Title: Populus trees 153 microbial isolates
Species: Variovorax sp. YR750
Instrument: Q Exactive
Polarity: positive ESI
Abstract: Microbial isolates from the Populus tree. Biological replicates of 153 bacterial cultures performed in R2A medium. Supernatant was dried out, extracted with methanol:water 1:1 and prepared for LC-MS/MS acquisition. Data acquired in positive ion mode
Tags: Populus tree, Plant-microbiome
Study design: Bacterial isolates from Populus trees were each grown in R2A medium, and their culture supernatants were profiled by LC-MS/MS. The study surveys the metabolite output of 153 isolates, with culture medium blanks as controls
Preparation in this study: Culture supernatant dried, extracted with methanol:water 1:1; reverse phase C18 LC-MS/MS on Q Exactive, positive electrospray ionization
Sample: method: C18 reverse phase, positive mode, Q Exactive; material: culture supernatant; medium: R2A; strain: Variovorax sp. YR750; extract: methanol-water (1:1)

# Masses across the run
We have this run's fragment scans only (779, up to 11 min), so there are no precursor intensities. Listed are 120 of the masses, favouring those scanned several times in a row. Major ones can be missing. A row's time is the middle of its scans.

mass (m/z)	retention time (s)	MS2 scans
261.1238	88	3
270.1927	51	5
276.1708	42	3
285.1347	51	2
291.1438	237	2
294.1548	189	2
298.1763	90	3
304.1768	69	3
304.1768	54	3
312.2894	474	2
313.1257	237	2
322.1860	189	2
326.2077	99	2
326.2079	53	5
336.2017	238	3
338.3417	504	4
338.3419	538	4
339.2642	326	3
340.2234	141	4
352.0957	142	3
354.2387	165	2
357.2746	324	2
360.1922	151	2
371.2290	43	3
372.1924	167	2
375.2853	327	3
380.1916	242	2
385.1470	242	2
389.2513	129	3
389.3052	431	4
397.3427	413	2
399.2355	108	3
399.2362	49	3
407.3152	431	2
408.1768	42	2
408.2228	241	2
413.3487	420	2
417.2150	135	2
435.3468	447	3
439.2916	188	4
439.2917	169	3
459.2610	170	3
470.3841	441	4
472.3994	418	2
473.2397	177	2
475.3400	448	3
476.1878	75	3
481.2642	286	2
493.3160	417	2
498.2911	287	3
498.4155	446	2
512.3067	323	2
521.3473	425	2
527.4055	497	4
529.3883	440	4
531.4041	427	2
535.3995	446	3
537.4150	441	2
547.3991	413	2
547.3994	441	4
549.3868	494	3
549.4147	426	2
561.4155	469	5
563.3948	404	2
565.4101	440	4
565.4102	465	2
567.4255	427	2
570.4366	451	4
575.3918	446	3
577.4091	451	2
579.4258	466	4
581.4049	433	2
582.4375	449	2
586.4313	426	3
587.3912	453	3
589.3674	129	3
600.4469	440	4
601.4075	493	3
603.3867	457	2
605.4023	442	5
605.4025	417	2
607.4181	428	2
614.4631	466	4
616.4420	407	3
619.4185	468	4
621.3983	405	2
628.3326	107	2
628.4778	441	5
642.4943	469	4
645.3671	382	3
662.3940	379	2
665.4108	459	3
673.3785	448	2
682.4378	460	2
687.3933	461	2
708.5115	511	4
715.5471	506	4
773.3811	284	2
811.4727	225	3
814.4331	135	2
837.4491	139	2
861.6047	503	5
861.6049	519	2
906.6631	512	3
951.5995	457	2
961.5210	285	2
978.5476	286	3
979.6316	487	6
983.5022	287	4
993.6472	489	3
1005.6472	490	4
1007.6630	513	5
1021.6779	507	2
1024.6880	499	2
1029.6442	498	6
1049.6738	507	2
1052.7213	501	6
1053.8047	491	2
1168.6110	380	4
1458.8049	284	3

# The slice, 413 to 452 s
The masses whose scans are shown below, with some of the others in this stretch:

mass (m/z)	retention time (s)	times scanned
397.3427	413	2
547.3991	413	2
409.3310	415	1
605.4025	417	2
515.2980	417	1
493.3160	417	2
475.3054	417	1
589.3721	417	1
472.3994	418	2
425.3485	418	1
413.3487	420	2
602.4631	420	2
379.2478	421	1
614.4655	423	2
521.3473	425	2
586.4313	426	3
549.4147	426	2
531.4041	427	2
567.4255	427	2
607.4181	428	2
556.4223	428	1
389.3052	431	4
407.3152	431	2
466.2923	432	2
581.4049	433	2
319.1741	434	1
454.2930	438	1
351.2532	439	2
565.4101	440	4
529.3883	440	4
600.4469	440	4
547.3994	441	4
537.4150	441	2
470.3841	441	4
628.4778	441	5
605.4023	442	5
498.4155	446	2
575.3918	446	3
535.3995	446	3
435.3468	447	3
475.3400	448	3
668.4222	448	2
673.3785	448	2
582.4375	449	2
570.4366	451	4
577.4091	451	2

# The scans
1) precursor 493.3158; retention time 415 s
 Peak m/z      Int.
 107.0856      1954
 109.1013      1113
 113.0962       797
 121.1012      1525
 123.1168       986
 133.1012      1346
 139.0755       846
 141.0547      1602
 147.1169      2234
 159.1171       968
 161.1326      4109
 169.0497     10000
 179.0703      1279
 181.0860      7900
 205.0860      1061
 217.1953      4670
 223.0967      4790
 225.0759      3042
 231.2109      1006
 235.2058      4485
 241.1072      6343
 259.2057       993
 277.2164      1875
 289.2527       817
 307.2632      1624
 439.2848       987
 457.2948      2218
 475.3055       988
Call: The ion is C28H45O7+. Confidence 0.93.
Fragment ions:
  107.0856 = C8H11+
  109.1013 = C8H13+
  113.0962 = C7H13O+
  121.1012 = C9H13+
  123.1168 = C9H15+
  133.1012 = C10H13+
  139.0755 = C8H11O2+
  141.0547 = C7H9O3+
  147.1169 = C11H15+
  159.1171 = C12H15+
  161.1326 = C12H17+
  169.0497 = C8H9O4+
  179.0703 = C10H11O3+
  181.0860 = C10H13O3+
  205.0860 = C12H13O3+
  217.1953 = C16H25+
  223.0967 = C12H15O4+
  225.0759 = C11H13O5+
  231.2109 = C17H27+
  235.2058 = C16H27O+
  241.1072 = C12H17O5+
  259.2057 = C18H27O+
  277.2164 = C18H29O2+
  289.2527 = C20H33O+
  307.2632 = C20H35O2+
  439.2848 = C28H39O4+ loss of 3 H2O
  457.2948 = C28H41O5+ loss of 2 H2O
  475.3055 = C28H43O6+ loss of H2O

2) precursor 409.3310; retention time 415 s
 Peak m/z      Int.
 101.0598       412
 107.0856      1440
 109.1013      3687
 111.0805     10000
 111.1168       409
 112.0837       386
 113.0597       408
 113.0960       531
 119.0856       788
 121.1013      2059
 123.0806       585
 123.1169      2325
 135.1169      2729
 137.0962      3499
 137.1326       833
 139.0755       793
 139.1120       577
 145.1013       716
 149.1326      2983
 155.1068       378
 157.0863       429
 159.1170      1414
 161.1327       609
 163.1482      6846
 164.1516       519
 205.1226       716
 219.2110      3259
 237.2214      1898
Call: The ion is C25H45O4+. Confidence 0.95.
Fragment ions:
  101.0598 = C5H9O2+
  107.0856 = C8H11+
  109.1013 = C8H13+
  111.0805 = C7H11O+
  111.1168 = C8H15+
  113.0597 = C6H9O2+
  113.0960 = C7H13O+
  119.0856 = C9H11+
  121.1013 = C9H13+
  123.0806 = C8H11O+
  123.1169 = C9H15+
  135.1169 = C10H15+
  137.0962 = C9H13O+
  137.1326 = C10H17+
  139.0755 = C8H11O2+
  139.1120 = C9H15O+
  145.1013 = C11H13+
  149.1326 = C11H17+
  157.0863 = C8H13O3+
  159.1170 = C12H15+
  161.1327 = C12H17+
  163.1482 = C12H19+
  205.1226 = C13H17O2+
  219.2110 = C16H27+
  237.2214 = C16H29O+

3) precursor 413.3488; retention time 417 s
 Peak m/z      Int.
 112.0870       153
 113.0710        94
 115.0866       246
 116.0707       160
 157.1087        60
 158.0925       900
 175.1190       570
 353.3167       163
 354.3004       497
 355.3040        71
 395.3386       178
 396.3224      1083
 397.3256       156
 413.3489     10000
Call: C22H45N4O3+; most likely C22H44N4O3 as [M+H]+. No structure assigned. Confidence 0.99. Likely class: Carboxylic acids and derivatives.
Fragment ions:
  112.0870 = C5H10N3+
  113.0710 = C5H9N2O+
  115.0866 = C5H11N2O+
  116.0707 = C5H10NO2+
  157.1087 = C6H13N4O+
  158.0925 = C6H12N3O2+
  175.1190 = C6H15N4O2+
  353.3167 = C21H41N2O2+ loss of CH4N2O
  354.3004 = C21H40NO3+ loss of CH5N3
  395.3386 = C22H43N4O2+ loss of H2O
  396.3224 = C22H42N3O3+ loss of NH3
  413.3489 = C22H45N4O3+ precursor
Ranked candidates for C22H44N4O3 [M+H]+:
  C16:0 N-Acyl Arginine, CCCCCCCCCCCCCCCC(=O)NC(CCCN=C(N)N)C(=O)O 0.16
  none of these 0.84

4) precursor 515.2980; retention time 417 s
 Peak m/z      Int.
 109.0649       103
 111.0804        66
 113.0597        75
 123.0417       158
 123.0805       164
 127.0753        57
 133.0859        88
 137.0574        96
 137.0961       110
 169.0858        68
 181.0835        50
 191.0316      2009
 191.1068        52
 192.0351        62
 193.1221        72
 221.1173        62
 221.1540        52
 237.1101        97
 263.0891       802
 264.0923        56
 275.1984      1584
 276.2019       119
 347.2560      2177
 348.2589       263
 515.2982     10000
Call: Tentative composition C28H44NaO7+. This ion alone may not settle the call. Confidence 0.89.
Fragment ions:
  109.0649 = C7H9O+
  123.0417 = C5H8NaO2+
  123.0805 = C8H11O+
  137.0574 = C6H10NaO2+
  137.0961 = C9H13O+
  191.0316 = C8H8NaO4+
  237.1101 = C11H18NaO4+
  263.0891 = C12H16NaO5+
  275.1984 = C16H28NaO2+
  347.2560 = C20H36NaO3+
  515.2982 = C28H44NaO7+ precursor

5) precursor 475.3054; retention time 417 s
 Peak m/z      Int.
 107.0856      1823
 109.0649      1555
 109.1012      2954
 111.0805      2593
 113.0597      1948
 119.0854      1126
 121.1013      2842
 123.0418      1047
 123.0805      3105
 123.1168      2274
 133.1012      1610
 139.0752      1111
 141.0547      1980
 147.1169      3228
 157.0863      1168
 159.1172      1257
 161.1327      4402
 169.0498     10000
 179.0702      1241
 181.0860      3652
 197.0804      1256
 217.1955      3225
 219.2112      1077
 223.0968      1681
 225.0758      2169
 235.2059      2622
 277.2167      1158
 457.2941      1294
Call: The ion is C28H43O6+. Confidence 0.99.
Fragment ions:
  107.0856 = C8H11+
  109.0649 = C7H9O+
  109.1012 = C8H13+
  111.0805 = C7H11O+
  113.0597 = C6H9O2+
  119.0854 = C9H11+
  121.1013 = C9H13+
  123.0805 = C8H11O+
  123.1168 = C9H15+
  133.1012 = C10H13+
  139.0752 = C8H11O2+
  141.0547 = C7H9O3+
  147.1169 = C11H15+
  157.0863 = C8H13O3+
  159.1172 = C12H15+
  161.1327 = C12H17+
  169.0498 = C8H9O4+
  179.0702 = C10H11O3+
  181.0860 = C10H13O3+
  197.0804 = C10H13O4+
  217.1955 = C16H25+
  219.2112 = C16H27+
  223.0968 = C12H15O4+
  225.0758 = C11H13O5+
  235.2059 = C16H27O+
  277.2167 = C18H29O2+
  457.2941 = C28H41O5+ loss of H2O

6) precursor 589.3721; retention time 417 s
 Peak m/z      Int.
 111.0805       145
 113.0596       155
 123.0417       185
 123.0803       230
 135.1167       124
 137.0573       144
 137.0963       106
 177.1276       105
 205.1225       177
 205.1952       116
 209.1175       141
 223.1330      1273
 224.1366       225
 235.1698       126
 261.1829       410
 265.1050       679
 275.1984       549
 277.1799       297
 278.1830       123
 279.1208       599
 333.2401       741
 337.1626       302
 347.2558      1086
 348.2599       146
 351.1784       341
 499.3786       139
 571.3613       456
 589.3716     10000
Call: Tentative composition C32H54NaO8+. Confidence 0.57.
Fragment ions:
  111.0805 = C7H11O+
  113.0596 = C6H9O2+
  123.0417 = C5H8NaO2+
  123.0803 = C8H11O+
  135.1167 = C10H15+
  137.0573 = C6H10NaO2+
  137.0963 = C9H13O+
  177.1276 = C12H17O+
  205.1225 = C13H17O2+
  205.1952 = C15H25+
  209.1175 = C12H17O3+
  223.1330 = C13H19O3+
  235.1698 = C15H23O2+
  261.1829 = C15H26NaO2+
  265.1050 = C12H18NaO5+
  275.1984 = C16H28NaO2+
  277.1799 = C17H25O3+
  279.1208 = C13H20NaO5+
  333.2401 = C19H34NaO3+
  337.1626 = C16H26NaO6+
  347.2558 = C20H36NaO3+
  351.1784 = C17H28NaO6+
  571.3613 = C32H52NaO7+ loss of H2O
  589.3716 = C32H54NaO8+ precursor
Ranked candidates for C32H54O8 [M+Na]+:
  CC1=CC2(C)OC(CC(=O)C(O)C(O)C(C)CC(C)OC(=O)C(C)CCCC(O)C=CC(O)CC(C)C1)CC2C 0.10
  none of these 0.90

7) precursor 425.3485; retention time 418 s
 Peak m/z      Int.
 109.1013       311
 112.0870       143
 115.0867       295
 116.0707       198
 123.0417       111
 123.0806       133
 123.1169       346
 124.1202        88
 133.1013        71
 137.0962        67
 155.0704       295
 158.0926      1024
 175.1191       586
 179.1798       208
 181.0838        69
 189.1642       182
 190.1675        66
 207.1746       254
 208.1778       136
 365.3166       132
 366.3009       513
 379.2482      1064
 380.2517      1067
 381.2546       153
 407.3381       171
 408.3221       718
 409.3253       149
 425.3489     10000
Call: The ion is C23H45N4O3+. Confidence 0.99. Likely class: Carboxylic acids and derivatives.
Fragment ions:
  109.1013 = C8H13+
  112.0870 = C5H10N3+
  115.0867 = C5H11N2O+
  116.0707 = C5H10NO2+
  123.0806 = C8H11O+
  123.1169 = C9H15+
  133.1013 = C10H13+
  137.0962 = C9H13O+
  155.0704 = C8H11O3+
  158.0926 = C6H12N3O2+
  175.1191 = C6H15N4O2+
  179.1798 = C13H23+
  189.1642 = C14H21+
  207.1746 = C14H23O+
  365.3166 = C22H41N2O2+ loss of CH4N2O
  366.3009 = C22H40NO3+ loss of CH5N3
  407.3381 = C23H43N4O2+ loss of H2O
  408.3221 = C23H42N3O3+ loss of NH3
  425.3489 = C23H45N4O3+ precursor

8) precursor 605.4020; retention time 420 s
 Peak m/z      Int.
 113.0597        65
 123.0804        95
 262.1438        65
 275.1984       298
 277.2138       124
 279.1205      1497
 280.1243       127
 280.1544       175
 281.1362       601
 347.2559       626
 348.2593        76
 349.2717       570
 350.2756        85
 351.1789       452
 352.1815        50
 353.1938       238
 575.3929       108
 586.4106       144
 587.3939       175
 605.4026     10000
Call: C33H58NaO8+; most likely C33H58O8 as [M+Na]+. No structure assigned. A better scan would help confirm this. Confidence 0.83.
Fragment ions:
  113.0597 = C6H9O2+
  123.0804 = C8H11O+
  275.1984 = C16H28NaO2+
  277.2138 = C16H30NaO2+
  279.1205 = C13H20NaO5+
  281.1362 = C13H22NaO5+
  347.2559 = C20H36NaO3+
  349.2717 = C20H38NaO3+
  351.1789 = C17H28NaO6+
  353.1938 = C17H30NaO6+
  575.3929 = C32H56NaO7+ loss of CH2O
  587.3939 = C33H56NaO7+ loss of H2O
  605.4026 = C33H58NaO8+ precursor

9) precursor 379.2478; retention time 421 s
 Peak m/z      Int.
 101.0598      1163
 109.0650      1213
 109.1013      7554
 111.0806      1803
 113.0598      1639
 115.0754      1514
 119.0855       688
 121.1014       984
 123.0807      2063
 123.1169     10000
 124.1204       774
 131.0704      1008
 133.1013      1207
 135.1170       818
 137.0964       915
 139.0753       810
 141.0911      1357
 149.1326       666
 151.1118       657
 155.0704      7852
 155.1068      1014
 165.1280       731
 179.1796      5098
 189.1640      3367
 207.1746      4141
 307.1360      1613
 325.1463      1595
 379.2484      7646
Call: C22H35O5+; most likely C22H34O5 as [M+H]+. No structure assigned. Confidence 0.85.
Fragment ions:
  101.0598 = C5H9O2+
  109.0650 = C7H9O+
  109.1013 = C8H13+
  111.0806 = C7H11O+
  113.0598 = C6H9O2+
  115.0754 = C6H11O2+
  119.0855 = C9H11+
  121.1014 = C9H13+
  123.0807 = C8H11O+
  123.1169 = C9H15+
  131.0704 = C6H11O3+
  133.1013 = C10H13+
  135.1170 = C10H15+
  137.0964 = C9H13O+
  139.0753 = C8H11O2+
  141.0911 = C8H13O2+
  149.1326 = C11H17+
  151.1118 = C10H15O+
  155.0704 = C8H11O3+
  155.1068 = C9H15O2+
  165.1280 = C11H17O+
  179.1796 = C13H23+
  189.1640 = C14H21+
  207.1746 = C14H23O+
  379.2484 = C22H35O5+ precursor

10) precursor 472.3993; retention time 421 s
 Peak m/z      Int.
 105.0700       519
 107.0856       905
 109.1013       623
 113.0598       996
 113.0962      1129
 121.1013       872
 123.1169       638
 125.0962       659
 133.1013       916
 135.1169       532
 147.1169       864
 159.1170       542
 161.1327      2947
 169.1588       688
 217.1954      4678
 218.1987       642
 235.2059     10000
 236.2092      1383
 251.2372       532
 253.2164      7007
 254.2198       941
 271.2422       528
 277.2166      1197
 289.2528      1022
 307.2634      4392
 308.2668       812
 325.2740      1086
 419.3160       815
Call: Tentative composition C27H54NO5+. Confidence 0.86.
Fragment ions:
  105.0700 = C8H9+
  107.0856 = C8H11+
  109.1013 = C8H13+
  113.0598 = C6H9O2+
  113.0962 = C7H13O+
  121.1013 = C9H13+
  123.1169 = C9H15+
  125.0962 = C8H13O+
  133.1013 = C10H13+
  135.1169 = C10H15+
  147.1169 = C11H15+
  159.1170 = C12H15+
  161.1327 = C12H17+
  169.1588 = C11H21O+
  217.1954 = C16H25+
  235.2059 = C16H27O+
  251.2372 = C17H31O+
  253.2164 = C16H29O2+
  325.2740 = C20H37O3+

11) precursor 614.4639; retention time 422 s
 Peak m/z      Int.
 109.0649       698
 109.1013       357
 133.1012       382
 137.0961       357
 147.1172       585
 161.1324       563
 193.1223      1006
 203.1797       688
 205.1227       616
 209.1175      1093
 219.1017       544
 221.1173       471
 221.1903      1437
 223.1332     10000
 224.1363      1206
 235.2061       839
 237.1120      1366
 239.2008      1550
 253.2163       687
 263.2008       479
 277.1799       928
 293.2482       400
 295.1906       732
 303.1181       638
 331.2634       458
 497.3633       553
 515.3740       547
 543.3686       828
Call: Formula candidates: C34H64NO8+, score 0.68. Under C34H64NO8+: fragment formulas: 515.3740 C32H51O5+, 497.3633 C32H49O4+, 331.2634 C22H35O2+, 295.1906 C17H27O4+, 293.2482 C19H33O2+, 277.1799 C17H25O3+, 263.2008 C17H27O2+, 253.2163 C16H29O2+, 239.2008 C15H27O2+, 237.1120 C13H17O4+, 235.2061 C16H27O+, 223.1332 C13H19O3+, 221.1903 C15H25O+, 221.1173 C13H17O3+, 219.1017 C13H15O3+, 209.1175 C12H17O3+, 205.1227 C13H17O2+, 203.1797 C15H23+, 193.1223 C12H17O2+, 161.1324 C12H17+, 147.1172 C11H15+, 109.0649 C7H9O+.

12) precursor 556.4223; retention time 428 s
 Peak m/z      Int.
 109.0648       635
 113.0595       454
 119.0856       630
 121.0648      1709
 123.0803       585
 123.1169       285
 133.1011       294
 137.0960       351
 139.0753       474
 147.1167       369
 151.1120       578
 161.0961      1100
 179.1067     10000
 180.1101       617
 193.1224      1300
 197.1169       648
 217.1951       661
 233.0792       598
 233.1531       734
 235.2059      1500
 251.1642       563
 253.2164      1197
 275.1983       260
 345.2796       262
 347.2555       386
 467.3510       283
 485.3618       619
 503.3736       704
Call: Formula candidates: C31H58NO7+, score 0.58. Under C31H58NO7+: assigned product ions: 503.3736 C31H51O5+, 485.3618 C31H49O4+, 253.2164 C16H29O2+, 251.1642 C15H23O3+, 235.2059 C16H27O+, 233.1531 C15H21O2+, 217.1951 C16H25+, 197.1169 C11H17O3+, 193.1224 C12H17O2+, 179.1067 C11H15O2+, 161.0961 C11H13O+, 151.1120 C10H15O+, 139.0753 C8H11O2+, 123.0803 C8H11O+, 121.0648 C8H9O+, 119.0856 C9H11+, 113.0595 C6H9O2+, 109.0648 C7H9O+.

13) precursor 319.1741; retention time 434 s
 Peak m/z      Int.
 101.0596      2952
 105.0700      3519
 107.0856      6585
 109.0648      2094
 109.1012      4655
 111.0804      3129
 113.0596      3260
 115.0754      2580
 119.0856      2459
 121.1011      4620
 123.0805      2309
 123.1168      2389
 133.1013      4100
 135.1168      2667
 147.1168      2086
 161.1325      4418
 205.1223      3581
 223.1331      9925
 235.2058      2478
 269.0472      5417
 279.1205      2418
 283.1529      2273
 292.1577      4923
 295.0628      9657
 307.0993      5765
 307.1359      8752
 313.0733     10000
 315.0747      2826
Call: Neutral losses: 2 H2O to 283.1529. Low-mass fragments fit 161.1325 C12H17+, 147.1168 C11H15+, 135.1168 C10H15+, 133.1013 C10H13+, 123.1168 C9H15+, 123.0805 C8H11O+, 121.1011 C9H13+, 119.0856 C9H11+, 115.0754 C6H11O2+, 113.0596 C6H9O2+, 111.0804 C7H11O+, 109.1012 C8H13+, 109.0648 C7H9O+, 107.0856 C8H11+, 105.0700 C8H9+, 101.0596 C5H9O2+.

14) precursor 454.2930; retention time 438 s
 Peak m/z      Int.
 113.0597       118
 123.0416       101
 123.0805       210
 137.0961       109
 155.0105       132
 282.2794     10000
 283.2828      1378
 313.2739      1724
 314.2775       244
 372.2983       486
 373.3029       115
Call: Likely the lipid LPE 16:0 (C21H44NO7P, [M+H]+). Confidence 0.85.
Fragment ions:
  282.2794 = C18H36NO+
  313.2739 = C19H37O3+

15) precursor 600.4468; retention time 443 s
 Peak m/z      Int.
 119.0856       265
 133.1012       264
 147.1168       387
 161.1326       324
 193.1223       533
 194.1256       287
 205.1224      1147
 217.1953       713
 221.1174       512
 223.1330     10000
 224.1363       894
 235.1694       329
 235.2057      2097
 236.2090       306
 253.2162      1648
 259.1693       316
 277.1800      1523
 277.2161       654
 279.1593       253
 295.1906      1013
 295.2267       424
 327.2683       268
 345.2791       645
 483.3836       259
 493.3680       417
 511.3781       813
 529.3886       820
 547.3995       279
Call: C33H62NO8+; most likely C33H58O8 as [M+NH4]+. No structure assigned. Confidence 0.90.
Fragment ions:
  193.1223 = C12H17O2+
  205.1224 = C13H17O2+
  217.1953 = C16H25+
  221.1174 = C13H17O3+
  223.1330 = C13H19O3+
  235.2057 = C16H27O+
  253.2162 = C16H29O2+
  277.1800 = C17H25O3+
  277.2161 = C18H29O2+
  295.1906 = C17H27O4+
  295.2267 = C18H31O3+
  511.3781 = C33H51O4+
  529.3886 = C33H53O5+

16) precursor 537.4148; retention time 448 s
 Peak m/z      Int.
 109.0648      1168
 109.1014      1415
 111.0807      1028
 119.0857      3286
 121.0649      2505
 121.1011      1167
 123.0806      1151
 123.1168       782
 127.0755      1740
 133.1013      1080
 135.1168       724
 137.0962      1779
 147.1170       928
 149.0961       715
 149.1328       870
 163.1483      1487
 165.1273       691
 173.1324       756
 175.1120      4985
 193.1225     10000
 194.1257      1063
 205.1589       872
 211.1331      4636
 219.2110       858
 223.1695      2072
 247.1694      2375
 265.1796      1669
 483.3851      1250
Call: The ion is C32H57O6+. Confidence 0.96.
Fragment ions:
  109.0648 = C7H9O+
  109.1014 = C8H13+
  111.0807 = C7H11O+
  119.0857 = C9H11+
  121.0649 = C8H9O+
  121.1011 = C9H13+
  123.0806 = C8H11O+
  123.1168 = C9H15+
  127.0755 = C7H11O2+
  133.1013 = C10H13+
  135.1168 = C10H15+
  137.0962 = C9H13O+
  147.1170 = C11H15+
  149.0961 = C10H13O+
  149.1328 = C11H17+
  163.1483 = C12H19+
  165.1273 = C11H17O+
  173.1324 = C13H17+
  175.1120 = C12H15O+
  193.1225 = C12H17O2+
  205.1589 = C14H21O+
  211.1331 = C12H19O3+
  219.2110 = C16H27+
  223.1695 = C14H23O2+
  247.1694 = C16H23O2+
  265.1796 = C16H25O3+
  483.3851 = C32H51O3+ loss of 3 H2O

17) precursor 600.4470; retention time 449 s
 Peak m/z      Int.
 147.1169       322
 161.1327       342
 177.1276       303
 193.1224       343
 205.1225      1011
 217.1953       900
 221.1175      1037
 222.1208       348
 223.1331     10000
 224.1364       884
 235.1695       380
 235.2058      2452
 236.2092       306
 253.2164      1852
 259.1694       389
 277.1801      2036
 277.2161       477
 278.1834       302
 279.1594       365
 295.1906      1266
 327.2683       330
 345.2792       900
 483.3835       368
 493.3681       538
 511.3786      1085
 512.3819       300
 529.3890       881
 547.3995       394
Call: C33H62NO8+; most likely C33H58O8 as [M+NH4]+. No structure assigned. Confidence 0.90.
Fragment ions:
  205.1225 = C13H17O2+
  217.1953 = C16H25+
  221.1175 = C13H17O3+
  223.1331 = C13H19O3+
  235.2058 = C16H27O+
  253.2164 = C16H29O2+
  277.1801 = C17H25O3+
  277.2161 = C18H29O2+
  295.1906 = C17H27O4+
  511.3786 = C33H51O4+
  529.3890 = C33H53O5+

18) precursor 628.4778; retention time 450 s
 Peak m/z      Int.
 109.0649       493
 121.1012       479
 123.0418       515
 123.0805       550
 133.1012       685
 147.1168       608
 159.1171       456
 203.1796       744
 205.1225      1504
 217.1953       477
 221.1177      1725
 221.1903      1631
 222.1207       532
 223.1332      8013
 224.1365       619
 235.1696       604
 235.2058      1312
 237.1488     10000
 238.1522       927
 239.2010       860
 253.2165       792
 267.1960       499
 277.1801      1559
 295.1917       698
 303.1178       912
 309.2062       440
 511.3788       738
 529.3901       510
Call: C35H66NO8+; most likely C35H62O8 as [M+NH4]+. No structure assigned. A better scan would help confirm this. Confidence 0.82.
Fragment ions:
  109.0649 = C7H9O+
  121.1012 = C9H13+
  123.0805 = C8H11O+
  133.1012 = C10H13+
  147.1168 = C11H15+
  159.1171 = C12H15+
  203.1796 = C15H23+
  205.1225 = C13H17O2+
  217.1953 = C16H25+
  221.1177 = C13H17O3+
  221.1903 = C15H25O+
  223.1332 = C13H19O3+
  235.1696 = C15H23O2+
  235.2058 = C16H27O+
  237.1488 = C14H21O3+
  239.2010 = C15H27O2+
  253.2165 = C16H29O2+
  267.1960 = C16H27O3+
  277.1801 = C17H25O3+
  295.1917 = C17H27O4+
  309.2062 = C18H29O4+
  511.3788 = C33H51O4+
  529.3901 = C33H53O5+

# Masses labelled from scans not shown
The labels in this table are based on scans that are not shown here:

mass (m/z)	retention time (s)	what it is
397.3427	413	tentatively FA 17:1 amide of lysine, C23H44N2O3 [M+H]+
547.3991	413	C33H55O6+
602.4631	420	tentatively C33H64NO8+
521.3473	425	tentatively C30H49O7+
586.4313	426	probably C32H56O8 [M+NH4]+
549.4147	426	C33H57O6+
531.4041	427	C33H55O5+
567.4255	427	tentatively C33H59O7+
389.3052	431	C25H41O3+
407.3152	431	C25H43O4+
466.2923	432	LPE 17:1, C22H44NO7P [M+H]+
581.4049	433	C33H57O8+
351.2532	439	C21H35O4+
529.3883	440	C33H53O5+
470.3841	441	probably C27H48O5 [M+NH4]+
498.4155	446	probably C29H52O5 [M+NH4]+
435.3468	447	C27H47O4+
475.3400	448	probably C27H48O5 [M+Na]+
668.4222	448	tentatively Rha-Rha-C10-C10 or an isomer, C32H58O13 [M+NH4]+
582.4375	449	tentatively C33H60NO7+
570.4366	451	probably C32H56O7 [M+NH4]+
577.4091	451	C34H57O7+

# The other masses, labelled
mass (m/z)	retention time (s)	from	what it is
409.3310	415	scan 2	C25H45O4+
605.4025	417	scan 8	probably C33H58O8 [M+Na]+
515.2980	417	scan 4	tentatively C28H44NaO7+
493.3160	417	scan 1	C28H45O7+
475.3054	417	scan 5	C28H43O6+
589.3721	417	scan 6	tentatively C32H54NaO8+
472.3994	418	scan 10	tentatively C27H54NO5+
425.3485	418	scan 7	C23H45N4O3+
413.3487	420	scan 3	probably C22H44N4O3 [M+H]+
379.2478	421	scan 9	probably C22H34O5 [M+H]+
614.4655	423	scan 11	unlabelled
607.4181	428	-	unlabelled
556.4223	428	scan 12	unlabelled
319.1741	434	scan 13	unlabelled
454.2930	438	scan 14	likely LPE 16:0, C21H44NO7P [M+H]+
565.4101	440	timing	probably [M+H-H2O]+ of the molecule that gives 600.4469 (C33H58O8)
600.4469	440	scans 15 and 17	probably C33H58O8 [M+NH4]+
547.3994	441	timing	probably [M+H-2H2O]+ of the molecule that gives 600.4469 (C33H58O8)
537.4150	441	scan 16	C32H57O6+
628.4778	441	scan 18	probably C35H62O8 [M+NH4]+
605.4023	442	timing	probably [M+Na]+ of the molecule that gives 600.4469 (C33H58O8)
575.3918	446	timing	probably [M+Na]+ of the molecule that gives 570.4366 (C32H56O7)
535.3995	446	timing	probably [M+H-H2O]+ of the molecule that gives 570.4366 (C32H56O7)
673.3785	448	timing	probably [M+Na]+ of the molecule that gives 668.4222 (tentatively Rha-Rha-C10-C10 or an isomer)

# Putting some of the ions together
- At 440 s, 4 masses probably come from one molecule, C33H58O8: 600.4469 [M+NH4]+, 605.4023 [M+Na]+, 565.4101 [M+H-H2O]+ and 547.3994 [M+H-2H2O]+.
- At 448 s, 2 masses probably come from one molecule, tentatively Rha-Rha-C10-C10 or an isomer (C32H58O13): 668.4222 [M+NH4]+ and 673.3785 [M+Na]+.
- At 451 s, 3 masses probably come from one molecule, C32H56O7: 570.4366 [M+NH4]+, 575.3918 [M+Na]+ and 535.3995 [M+H-H2O]+.